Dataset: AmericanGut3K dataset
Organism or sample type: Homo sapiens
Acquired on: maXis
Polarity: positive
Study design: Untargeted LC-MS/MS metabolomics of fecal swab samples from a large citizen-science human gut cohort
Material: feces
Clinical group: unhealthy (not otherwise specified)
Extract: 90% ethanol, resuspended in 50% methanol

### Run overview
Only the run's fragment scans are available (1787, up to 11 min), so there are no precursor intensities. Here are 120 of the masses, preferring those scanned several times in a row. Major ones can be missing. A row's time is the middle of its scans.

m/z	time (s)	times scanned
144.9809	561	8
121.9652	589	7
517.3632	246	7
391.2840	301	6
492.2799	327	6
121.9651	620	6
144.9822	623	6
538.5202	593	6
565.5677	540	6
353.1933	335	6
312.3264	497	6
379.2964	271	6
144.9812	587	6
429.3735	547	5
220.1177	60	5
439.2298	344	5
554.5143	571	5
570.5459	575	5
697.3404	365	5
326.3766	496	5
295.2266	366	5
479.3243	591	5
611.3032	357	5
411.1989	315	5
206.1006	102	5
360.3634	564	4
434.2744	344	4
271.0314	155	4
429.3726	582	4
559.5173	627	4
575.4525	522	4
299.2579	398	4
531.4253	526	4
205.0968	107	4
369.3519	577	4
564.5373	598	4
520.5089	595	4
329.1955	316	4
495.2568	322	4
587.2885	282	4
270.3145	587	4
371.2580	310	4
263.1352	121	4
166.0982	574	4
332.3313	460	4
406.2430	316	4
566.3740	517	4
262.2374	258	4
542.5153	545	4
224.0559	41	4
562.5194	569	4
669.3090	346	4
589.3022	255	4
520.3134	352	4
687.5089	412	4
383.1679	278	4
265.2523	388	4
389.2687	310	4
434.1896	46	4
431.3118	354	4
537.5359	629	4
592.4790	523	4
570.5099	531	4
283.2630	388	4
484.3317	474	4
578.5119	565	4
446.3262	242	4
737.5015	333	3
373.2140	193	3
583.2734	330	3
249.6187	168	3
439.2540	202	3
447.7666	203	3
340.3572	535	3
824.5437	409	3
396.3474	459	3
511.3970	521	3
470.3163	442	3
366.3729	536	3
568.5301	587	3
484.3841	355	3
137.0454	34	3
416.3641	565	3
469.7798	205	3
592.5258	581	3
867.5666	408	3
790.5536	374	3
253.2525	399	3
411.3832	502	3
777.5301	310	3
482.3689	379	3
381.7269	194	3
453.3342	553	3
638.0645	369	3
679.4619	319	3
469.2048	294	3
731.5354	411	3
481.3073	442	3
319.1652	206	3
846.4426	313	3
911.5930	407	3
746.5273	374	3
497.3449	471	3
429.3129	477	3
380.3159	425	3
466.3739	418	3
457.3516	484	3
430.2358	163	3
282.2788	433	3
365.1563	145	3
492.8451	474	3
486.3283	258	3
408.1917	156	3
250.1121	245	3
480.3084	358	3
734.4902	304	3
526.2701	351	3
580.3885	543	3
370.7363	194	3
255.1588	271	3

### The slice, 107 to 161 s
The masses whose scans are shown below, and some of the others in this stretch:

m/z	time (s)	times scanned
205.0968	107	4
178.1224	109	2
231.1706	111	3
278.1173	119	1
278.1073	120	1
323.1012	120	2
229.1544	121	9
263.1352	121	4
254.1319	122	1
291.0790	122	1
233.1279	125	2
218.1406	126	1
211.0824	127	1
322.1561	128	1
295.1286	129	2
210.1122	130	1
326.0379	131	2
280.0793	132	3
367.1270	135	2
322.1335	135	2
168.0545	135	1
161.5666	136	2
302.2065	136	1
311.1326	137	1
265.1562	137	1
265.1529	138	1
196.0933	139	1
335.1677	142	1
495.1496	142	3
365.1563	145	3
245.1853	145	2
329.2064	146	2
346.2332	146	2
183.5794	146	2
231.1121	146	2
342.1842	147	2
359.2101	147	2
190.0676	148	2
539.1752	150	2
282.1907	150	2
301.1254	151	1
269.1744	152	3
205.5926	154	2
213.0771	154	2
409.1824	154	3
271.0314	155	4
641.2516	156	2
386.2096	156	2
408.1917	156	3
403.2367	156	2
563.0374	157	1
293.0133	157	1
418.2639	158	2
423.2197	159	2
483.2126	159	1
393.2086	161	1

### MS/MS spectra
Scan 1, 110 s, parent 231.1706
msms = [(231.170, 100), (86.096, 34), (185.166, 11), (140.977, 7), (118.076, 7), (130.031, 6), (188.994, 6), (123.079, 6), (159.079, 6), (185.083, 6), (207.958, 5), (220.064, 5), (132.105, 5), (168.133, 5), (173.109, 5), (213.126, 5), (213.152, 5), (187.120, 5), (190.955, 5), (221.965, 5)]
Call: Likely formula C11H22N2O3 ([M+H]+, ion C11H23N2O3+).

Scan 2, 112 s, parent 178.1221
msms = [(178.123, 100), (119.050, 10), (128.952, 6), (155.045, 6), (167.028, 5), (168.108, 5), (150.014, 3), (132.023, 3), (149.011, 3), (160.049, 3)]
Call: The ion is C11H16NO+. This scan alone may not settle the call.

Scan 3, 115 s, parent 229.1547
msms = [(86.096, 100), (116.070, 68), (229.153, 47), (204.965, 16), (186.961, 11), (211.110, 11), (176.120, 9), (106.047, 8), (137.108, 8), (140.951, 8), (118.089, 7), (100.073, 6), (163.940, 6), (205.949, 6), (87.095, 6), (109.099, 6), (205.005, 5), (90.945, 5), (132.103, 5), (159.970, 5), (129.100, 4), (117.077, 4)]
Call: Likely formula C11H20N2O3 ([M+H]+, ion C11H21N2O3+). Likely class: Carboxylic acids and derivatives. This scan alone may not settle the call.
Peaks:
  229.153 = C11H21N2O3+ (precursor)
  116.070 = C5H10NO2+ loss of C6H11NO
  86.096 = C5H12N+ loss of C6H9NO3

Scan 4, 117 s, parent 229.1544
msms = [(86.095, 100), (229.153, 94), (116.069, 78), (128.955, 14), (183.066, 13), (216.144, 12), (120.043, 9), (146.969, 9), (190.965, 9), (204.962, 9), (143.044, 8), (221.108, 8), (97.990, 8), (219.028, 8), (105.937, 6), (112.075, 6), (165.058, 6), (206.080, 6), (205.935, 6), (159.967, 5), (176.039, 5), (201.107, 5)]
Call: Likely formula C11H20N2O3 ([M+H]+, ion C11H21N2O3+).

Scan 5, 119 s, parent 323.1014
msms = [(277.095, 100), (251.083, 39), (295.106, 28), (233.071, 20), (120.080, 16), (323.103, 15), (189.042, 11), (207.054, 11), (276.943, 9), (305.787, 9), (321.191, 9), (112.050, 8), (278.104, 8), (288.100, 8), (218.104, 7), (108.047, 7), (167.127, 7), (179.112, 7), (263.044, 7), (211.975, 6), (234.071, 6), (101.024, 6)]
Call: Ion formula probably C18H15N2O4+. This scan alone may not settle the call.
Peaks:
  323.103 = C18H15N2O4+ (precursor)
  295.106 = C17H15N2O3+ loss of CO
  277.095 = C17H13N2O2+ loss of CH2O2
  207.054 = C13H7N2O+ loss of C5H8O3
  189.042 = C10H7NO3+•
  120.080 = C8H10N+

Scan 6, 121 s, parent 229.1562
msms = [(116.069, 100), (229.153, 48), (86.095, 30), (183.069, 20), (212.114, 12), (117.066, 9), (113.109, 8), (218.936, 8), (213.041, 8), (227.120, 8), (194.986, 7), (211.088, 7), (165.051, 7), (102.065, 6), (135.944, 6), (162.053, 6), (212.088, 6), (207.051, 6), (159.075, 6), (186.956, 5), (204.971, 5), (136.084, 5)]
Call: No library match. No confident formula.

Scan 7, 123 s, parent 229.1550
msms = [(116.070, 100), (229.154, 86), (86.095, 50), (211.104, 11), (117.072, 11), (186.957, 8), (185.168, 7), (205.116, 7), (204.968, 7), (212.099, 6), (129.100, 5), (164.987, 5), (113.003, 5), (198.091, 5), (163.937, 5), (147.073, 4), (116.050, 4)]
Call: Likely formula C11H20N2O3 ([M+H]+, ion C11H21N2O3+). Likely class: Carboxylic acids and derivatives. This scan alone may not settle the call.
Peaks:
  229.154 = C11H21N2O3+ (precursor)
  116.070 = C5H10NO2+ loss of C6H11NO
  116.050 = C8H6N+
Possible structures for C11H20N2O3 [M+H]+ (probability):
  H-Ile-Pro-OH, CCC(C)C(N)C(=O)N1CCCC1C(=O)O (0.09)
  Leucylproline, CC(C)CC(N)C(=O)N1CCCC1C(=O)O (0.07)
  other (0.84)

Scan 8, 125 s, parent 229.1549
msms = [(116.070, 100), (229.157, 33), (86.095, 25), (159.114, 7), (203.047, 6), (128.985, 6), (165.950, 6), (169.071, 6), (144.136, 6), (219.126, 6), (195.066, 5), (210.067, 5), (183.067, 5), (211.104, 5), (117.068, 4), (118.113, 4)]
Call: Likely formula C11H20N2O3 ([M+H]+, ion C11H21N2O3+). Likely class: Carboxylic acids and derivatives. This scan alone may not settle the call.
Peaks:
  116.070 = C5H10NO2+ loss of C6H11NO
Possible structures for C11H20N2O3 [M+H]+ (probability):
  H-Ile-Pro-OH, CCC(C)C(N)C(=O)N1CCCC1C(=O)O (0.17)
  Leucylproline, CC(C)CC(N)C(=O)N1CCCC1C(=O)O (0.13)
  other (0.70)

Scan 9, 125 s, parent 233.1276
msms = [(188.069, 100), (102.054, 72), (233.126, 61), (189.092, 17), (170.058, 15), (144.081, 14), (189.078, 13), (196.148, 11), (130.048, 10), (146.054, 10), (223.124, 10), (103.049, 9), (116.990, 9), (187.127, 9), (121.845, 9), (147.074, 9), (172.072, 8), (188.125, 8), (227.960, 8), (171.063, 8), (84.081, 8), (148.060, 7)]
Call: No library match. No confident formula. Neutral losses: C2H7N to 188.069. Low-mass fragments fit 144.081 C10H10N+, 103.049 C3H7N2O2+, 102.054 C4H8NO2+.

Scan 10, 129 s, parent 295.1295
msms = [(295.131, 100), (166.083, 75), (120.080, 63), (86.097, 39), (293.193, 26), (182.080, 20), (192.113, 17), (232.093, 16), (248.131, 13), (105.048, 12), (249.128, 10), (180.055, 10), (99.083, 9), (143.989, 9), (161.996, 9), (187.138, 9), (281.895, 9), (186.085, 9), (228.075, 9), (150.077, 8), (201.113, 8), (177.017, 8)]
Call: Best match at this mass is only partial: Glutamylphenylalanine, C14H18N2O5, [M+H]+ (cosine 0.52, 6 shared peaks). No confident formula. Low-mass fragments fit 120.080 C8H10N+, 86.097 C5H12N+. Often a marker: 120.080 (phenylalanine immonium), 86.097 (leucine or isoleucine immonium); isomers are possible.

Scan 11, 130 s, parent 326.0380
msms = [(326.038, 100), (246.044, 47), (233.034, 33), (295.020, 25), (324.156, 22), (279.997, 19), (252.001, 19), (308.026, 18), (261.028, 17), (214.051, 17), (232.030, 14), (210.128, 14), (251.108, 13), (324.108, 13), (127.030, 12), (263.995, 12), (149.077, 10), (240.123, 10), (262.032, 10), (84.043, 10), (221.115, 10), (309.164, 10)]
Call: Likely formula C11H11N5O3S2 ([M+H]+, ion C11H12N5O3S2+).

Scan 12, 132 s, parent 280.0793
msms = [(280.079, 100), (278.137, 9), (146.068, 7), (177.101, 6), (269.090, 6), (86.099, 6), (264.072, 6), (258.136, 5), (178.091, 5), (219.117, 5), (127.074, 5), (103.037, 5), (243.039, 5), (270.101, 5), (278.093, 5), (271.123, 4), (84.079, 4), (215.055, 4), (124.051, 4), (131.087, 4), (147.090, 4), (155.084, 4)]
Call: Ion formula probably C11H15NNaO6+. Another ion of the same compound would help confirm this.

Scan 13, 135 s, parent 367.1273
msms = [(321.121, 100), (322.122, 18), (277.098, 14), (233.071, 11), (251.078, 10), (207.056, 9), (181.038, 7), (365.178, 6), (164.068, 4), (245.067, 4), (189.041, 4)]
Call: Likely formula C20H18N2O5 ([M+H]+, ion C20H19N2O5+). This scan alone may not settle the call.
Peaks:
  321.121 = C19H17N2O3+ loss of CH2O2
  277.098 = C17H13N2O2+ loss of C3H6O3
  233.071 = C15H9N2O+ loss of C5H10O4

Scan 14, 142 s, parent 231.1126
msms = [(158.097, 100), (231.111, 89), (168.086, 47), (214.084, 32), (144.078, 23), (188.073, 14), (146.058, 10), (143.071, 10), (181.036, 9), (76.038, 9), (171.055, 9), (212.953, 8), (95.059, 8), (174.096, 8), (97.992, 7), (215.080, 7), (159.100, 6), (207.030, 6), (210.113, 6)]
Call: Tentatively Tetrahydroharman-3-carboxylic acid, CC1NC(C(=O)O)Cc2c1[nH]c1ccccc21 (C13H14N2O2, [M+H]+).

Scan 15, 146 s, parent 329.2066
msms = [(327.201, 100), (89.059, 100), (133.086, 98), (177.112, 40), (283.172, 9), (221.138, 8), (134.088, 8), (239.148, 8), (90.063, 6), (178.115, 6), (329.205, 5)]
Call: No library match. No confident formula. Low-mass fragments fit 133.086 C6H13O3+, 89.059 C4H9O2+. Often a marker: 133.086 (polyethylene glycol unit), 89.059 (polyethylene glycol unit); isomers are possible.

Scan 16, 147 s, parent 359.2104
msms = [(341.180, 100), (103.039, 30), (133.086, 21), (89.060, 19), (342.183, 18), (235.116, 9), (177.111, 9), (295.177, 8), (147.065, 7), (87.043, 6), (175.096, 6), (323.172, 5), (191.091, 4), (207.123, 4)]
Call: Reads as magnesium adduct ion (MgC17H35O4S+).

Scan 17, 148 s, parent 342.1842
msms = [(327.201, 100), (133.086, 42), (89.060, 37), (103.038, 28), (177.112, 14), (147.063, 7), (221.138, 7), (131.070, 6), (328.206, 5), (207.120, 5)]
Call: Reads as magnesium adduct ion (MgC18H28N3S+).

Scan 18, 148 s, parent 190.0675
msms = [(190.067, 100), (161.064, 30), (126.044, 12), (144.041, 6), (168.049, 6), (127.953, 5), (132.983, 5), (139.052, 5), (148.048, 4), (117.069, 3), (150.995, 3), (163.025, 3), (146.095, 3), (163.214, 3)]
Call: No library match. No confident formula. Low-mass fragments fit 117.069 C9H9+.

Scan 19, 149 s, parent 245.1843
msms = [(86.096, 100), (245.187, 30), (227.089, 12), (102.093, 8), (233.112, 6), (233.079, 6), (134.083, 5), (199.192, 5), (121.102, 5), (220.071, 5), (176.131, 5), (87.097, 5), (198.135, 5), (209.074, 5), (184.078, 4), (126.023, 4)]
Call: Likely formula C12H24N2O3 ([M+H]+, ion C12H25N2O3+). Likely class: Carboxylic acids and derivatives. This scan alone may not settle the call.
Peaks:
  245.187 = C12H25N2O3+ (precursor)
  121.102 = C9H13+
  86.096 = C5H12N+ loss of C7H13NO3
Possible structures for C12H24N2O3 [M+H]+ (probability):
  Leucylleucine, CC(C)CC(N)C(=O)NC(CC(C)C)C(=O)O (0.18)
  H-Leu-Ile-OH, CCC(C)C(NC(=O)C(N)CC(C)C)C(=O)O (0.05)
  other (0.77)

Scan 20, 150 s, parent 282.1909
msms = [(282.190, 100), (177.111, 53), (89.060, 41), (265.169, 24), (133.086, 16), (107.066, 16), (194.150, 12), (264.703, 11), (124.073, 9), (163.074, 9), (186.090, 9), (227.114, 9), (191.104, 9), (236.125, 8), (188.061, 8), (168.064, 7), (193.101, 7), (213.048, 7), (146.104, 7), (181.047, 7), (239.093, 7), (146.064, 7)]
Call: Ion formula probably C12H28NO6+.

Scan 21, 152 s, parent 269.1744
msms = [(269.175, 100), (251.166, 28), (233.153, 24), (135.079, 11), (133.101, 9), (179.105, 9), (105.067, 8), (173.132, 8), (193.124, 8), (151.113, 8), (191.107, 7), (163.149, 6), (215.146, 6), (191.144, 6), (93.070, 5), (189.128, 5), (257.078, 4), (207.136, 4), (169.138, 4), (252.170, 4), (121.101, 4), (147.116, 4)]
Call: The ion is C15H25O4+.

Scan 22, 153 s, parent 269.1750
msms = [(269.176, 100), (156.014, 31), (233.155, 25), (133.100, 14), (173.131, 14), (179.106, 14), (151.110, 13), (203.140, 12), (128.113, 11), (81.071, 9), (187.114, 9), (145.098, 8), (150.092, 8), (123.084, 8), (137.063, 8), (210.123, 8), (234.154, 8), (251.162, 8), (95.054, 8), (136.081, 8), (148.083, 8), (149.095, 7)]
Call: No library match. No confident formula. Low-mass fragments fit 133.100 C10H13+.

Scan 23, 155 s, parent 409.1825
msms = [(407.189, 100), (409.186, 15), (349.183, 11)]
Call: Ion formula probably C16H34KO9+. Another ion of the same compound would help confirm this. Some main peaks are unassigned, so the spectrum may be mixed.

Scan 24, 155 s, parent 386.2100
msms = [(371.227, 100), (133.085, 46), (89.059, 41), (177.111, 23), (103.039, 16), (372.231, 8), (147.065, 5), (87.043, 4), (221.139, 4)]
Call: Reads as magnesium adduct ion (MgC13H34N2O9+).

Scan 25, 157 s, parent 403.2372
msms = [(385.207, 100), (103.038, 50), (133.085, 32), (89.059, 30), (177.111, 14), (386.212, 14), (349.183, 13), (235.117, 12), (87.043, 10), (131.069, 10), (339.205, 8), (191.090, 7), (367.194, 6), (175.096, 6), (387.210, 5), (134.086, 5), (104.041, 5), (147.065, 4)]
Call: Reads as magnesium adduct ion (MgC14H36N4O6Na+).

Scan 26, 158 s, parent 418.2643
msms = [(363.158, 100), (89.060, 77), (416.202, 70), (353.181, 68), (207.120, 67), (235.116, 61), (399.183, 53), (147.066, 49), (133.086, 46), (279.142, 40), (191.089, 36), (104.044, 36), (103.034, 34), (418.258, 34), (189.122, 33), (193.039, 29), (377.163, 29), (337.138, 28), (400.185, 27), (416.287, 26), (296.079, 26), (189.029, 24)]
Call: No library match. No confident formula. Low-mass fragments fit 133.086 C6H13O3+, 89.060 C4H9O2+. Often a marker: 133.086 (polyethylene glycol unit), 89.060 (polyethylene glycol unit); isomers are possible.

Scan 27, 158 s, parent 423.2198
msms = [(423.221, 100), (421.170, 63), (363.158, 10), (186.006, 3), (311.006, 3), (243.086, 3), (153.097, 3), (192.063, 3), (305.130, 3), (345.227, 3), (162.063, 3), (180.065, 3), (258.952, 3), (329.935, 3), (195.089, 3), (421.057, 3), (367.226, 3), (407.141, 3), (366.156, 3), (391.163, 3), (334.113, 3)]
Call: Ion formula probably C26H32ClN2O+. This scan alone may not settle the call.

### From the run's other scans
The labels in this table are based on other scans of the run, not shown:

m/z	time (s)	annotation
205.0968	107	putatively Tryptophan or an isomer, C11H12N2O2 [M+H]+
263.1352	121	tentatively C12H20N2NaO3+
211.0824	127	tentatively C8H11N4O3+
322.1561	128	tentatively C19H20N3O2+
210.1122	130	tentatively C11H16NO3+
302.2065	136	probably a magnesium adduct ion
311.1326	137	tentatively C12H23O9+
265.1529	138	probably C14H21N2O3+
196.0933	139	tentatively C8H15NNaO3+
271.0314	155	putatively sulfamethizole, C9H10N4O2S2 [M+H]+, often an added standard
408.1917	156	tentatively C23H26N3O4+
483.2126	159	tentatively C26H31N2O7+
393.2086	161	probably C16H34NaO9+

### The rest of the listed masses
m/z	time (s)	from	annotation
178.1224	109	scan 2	probably C11H16NO+
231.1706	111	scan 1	probably C11H22N2O3 [M+H]+
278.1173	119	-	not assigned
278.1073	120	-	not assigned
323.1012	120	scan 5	tentatively C18H15N2O4+
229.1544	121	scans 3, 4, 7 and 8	probably C11H20N2O3 [M+H]+
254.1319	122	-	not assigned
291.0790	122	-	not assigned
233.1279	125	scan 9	not assigned
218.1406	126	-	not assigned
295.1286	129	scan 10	not assigned
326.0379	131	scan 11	probably C11H11N5O3S2 [M+H]+
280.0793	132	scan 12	tentatively C11H15NNaO6+
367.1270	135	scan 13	probably C20H18N2O5 [M+H]+
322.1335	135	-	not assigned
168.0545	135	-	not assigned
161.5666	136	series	likely an ethoxylated polymer, one of a series 44.026 Da apart in neutral mass
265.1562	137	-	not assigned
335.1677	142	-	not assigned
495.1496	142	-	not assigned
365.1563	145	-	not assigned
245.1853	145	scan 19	probably C12H24N2O3 [M+H]+
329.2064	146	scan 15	not assigned
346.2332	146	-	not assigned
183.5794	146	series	likely an ethoxylated polymer, one of a series 44.026 Da apart in neutral mass
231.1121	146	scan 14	tentatively Tetrahydroharman-3-carboxylic acid, C13H14N2O2 [M+H]+
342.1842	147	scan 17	probably a magnesium adduct ion, in a PEG-type series, so probably a contaminant
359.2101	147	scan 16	probably a magnesium adduct ion
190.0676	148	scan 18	not assigned
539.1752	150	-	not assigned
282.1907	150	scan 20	tentatively C12H28NO6+
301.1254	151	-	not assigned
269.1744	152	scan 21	probably C15H25O4+
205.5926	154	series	likely an ethoxylated polymer, one of a series 44.026 Da apart in neutral mass
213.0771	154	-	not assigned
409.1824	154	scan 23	tentatively C16H34KO9+ (the spectrum may be mixed)
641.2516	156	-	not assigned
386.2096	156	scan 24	probably a magnesium adduct ion, in a PEG-type series, so probably a contaminant
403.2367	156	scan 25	probably a magnesium adduct ion
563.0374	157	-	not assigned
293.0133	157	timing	probably [M+Na]+ of the molecule that gives 271.0314 (putatively sulfamethizole), often an added standard
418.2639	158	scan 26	not assigned
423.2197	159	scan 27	tentatively C26H32ClN2O+

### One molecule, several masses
- At 155 s, 2 masses probably come from one molecule, putatively sulfamethizole (C9H10N4O2S2), often an added standard: 271.0314 [M+H]+ and 293.0133 [M+Na]+.